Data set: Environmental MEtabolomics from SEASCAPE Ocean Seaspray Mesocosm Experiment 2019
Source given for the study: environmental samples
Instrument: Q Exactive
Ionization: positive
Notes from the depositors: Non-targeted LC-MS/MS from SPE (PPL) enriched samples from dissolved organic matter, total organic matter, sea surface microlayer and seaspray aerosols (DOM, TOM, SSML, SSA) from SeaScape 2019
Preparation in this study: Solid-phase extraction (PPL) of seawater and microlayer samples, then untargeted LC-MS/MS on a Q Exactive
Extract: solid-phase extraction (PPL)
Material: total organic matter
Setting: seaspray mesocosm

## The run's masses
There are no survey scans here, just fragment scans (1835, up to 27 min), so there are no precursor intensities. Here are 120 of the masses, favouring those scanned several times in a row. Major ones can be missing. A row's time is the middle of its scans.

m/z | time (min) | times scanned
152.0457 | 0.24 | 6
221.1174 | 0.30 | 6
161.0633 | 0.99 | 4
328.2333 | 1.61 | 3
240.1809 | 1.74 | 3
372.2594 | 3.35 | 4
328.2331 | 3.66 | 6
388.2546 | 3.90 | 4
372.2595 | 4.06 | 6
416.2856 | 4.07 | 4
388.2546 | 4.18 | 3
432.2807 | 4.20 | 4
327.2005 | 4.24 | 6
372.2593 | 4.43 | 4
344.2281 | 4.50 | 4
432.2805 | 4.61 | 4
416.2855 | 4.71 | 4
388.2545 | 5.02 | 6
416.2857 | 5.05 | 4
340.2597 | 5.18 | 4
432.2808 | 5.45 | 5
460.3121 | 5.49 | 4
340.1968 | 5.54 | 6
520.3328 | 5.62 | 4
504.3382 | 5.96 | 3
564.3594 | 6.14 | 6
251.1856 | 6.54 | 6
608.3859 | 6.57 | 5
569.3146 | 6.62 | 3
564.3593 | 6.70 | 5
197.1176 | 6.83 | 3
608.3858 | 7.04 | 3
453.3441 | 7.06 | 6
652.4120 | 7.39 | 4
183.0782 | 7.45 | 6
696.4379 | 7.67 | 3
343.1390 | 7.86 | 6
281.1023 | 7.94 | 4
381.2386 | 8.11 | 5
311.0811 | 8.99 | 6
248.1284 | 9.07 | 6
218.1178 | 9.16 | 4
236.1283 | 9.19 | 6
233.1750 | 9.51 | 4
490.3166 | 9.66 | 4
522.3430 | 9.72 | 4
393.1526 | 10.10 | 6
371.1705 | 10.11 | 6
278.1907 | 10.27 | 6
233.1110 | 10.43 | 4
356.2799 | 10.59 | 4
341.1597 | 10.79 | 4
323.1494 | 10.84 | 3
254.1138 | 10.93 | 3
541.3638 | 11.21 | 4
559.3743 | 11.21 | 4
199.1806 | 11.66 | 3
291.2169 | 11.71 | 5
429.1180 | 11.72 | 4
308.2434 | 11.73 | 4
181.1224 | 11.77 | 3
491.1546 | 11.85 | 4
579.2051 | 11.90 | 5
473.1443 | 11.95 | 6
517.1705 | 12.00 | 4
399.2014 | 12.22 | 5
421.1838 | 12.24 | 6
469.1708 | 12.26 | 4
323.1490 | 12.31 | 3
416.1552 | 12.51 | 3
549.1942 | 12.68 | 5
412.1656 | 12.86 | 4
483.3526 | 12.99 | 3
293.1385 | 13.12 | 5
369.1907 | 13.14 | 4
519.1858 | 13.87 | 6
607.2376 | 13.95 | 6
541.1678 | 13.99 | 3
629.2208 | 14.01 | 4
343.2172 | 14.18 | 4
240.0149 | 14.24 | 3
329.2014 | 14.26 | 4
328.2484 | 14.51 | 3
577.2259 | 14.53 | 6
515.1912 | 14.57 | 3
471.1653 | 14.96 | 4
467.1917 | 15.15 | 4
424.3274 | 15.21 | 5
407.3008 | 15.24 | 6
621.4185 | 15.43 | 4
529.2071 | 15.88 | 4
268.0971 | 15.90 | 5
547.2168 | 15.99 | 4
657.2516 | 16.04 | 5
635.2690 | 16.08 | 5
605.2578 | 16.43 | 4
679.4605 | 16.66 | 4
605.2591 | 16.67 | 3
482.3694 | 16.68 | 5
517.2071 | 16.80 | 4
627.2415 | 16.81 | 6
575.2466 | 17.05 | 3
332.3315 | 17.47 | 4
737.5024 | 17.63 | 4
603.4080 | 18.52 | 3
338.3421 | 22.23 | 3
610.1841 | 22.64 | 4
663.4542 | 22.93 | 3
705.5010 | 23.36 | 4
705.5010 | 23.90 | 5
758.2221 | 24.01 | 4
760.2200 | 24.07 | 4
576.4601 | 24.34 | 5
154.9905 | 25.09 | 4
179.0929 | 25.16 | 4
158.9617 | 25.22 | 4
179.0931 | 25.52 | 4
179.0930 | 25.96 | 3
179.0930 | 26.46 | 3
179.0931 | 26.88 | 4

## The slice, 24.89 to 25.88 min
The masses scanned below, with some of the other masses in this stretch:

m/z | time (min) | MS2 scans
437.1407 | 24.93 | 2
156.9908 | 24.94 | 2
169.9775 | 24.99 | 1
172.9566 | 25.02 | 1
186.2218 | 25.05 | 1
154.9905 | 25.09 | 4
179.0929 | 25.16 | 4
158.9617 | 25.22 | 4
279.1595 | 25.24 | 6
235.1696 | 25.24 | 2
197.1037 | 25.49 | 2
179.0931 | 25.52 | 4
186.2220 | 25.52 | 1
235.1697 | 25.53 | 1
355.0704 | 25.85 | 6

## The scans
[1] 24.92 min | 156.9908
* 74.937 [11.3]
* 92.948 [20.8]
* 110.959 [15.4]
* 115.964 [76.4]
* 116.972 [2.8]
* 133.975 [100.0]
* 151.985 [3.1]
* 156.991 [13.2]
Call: Likely inorganic or metal-containing ion.

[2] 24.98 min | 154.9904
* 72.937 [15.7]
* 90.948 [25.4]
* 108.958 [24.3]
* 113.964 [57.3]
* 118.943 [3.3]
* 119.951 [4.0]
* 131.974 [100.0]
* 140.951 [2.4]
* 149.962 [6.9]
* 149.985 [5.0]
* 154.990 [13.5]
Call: Likely inorganic or metal-containing ion.

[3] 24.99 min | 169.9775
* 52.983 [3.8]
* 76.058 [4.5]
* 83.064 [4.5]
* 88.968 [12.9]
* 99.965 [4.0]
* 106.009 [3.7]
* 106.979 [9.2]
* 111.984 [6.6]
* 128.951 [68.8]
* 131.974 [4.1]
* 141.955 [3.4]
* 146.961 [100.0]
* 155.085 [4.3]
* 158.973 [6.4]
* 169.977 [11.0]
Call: Likely inorganic or metal-containing ion.

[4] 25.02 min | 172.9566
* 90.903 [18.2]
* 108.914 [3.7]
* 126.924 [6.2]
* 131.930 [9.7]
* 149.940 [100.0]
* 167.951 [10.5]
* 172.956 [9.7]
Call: Likely inorganic or metal-containing ion.

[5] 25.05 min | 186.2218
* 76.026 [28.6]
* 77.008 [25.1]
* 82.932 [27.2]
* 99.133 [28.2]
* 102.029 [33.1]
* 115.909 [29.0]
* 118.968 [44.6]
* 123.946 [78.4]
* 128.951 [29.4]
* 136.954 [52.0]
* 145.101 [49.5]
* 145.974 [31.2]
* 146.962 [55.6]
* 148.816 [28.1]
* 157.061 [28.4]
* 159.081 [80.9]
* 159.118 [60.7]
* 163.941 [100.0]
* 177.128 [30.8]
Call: Composition C12H28N+; not identified further. Some main peaks are unassigned, so the spectrum may be mixed.

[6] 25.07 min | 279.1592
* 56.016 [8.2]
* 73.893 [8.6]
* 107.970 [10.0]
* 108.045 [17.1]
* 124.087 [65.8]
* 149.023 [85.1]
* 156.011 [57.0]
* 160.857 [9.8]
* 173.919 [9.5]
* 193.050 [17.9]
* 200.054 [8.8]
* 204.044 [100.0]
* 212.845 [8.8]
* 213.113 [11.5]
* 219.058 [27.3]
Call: Tentative composition C16H23O4+.

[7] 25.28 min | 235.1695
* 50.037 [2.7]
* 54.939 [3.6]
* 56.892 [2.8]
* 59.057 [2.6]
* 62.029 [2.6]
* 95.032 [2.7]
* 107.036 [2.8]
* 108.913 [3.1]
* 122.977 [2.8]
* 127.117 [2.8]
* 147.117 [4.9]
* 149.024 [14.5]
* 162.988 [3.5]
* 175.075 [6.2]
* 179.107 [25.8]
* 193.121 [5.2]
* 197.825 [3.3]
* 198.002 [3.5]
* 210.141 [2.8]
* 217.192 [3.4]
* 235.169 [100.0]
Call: Tentative composition C15H23O2+.

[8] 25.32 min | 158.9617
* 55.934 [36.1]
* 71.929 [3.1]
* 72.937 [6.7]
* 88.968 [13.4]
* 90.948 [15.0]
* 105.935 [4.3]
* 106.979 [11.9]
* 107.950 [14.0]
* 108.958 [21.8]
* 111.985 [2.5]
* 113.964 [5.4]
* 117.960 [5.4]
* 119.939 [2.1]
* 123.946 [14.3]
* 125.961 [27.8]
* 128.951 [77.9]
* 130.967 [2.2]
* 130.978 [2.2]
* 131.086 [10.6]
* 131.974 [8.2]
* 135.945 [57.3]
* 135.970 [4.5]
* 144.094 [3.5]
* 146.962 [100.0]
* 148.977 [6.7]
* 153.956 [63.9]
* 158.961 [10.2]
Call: Likely salt cluster ion.

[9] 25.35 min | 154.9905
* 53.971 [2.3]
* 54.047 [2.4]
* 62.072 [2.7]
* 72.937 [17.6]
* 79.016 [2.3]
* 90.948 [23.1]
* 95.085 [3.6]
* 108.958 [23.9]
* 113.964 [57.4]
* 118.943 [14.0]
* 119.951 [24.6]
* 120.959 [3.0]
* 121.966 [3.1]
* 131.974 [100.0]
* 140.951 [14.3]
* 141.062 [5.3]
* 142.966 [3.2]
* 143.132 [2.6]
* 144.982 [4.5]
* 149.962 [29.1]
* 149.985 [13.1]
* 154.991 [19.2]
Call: Likely inorganic or metal-containing ion.

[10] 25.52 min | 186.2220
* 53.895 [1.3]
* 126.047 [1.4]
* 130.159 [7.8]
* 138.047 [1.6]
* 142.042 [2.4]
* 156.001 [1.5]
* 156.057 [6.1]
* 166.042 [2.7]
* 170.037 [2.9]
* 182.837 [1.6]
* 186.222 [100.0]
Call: Composition C12H28N+; not identified further.

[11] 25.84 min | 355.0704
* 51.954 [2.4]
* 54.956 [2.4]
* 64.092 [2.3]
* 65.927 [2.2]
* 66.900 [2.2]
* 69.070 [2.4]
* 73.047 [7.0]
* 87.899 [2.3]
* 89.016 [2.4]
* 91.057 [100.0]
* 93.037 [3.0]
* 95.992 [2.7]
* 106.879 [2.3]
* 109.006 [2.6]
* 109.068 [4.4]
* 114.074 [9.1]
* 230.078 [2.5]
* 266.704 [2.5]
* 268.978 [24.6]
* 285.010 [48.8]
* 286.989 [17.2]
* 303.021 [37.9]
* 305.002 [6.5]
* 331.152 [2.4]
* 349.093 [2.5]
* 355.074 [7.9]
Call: Likely siloxane background ion. This scan alone may not settle the call.

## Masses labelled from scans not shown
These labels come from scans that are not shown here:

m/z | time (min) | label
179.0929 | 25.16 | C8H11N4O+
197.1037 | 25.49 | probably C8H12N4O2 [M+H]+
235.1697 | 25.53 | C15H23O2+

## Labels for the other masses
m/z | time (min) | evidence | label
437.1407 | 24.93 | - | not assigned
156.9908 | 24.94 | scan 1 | probably an inorganic or metal-containing ion
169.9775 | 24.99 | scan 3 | probably an inorganic or metal-containing ion
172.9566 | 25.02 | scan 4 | probably an inorganic or metal-containing ion
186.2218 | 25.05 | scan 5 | probably C12H28N+ (the spectrum may be mixed)
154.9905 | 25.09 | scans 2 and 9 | probably an inorganic or metal-containing ion
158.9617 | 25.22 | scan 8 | probably a salt cluster ion
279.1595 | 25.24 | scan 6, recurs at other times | tentatively C16H23O4+ (perhaps background, or a peak's tail)
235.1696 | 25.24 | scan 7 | tentatively C15H23O2+
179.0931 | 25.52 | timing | probably [M+H-H2O]+ of the molecule that gives 197.1037 (C8H12N4O2)
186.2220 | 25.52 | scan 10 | probably C12H28N+
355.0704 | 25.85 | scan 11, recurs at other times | probably a siloxane background ion (perhaps background, or a peak's tail)

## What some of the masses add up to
- At 25.49 min, 2 masses probably come from one molecule, C8H12N4O2: 197.1037 [M+H]+ and 179.0931 [M+H-H2O]+.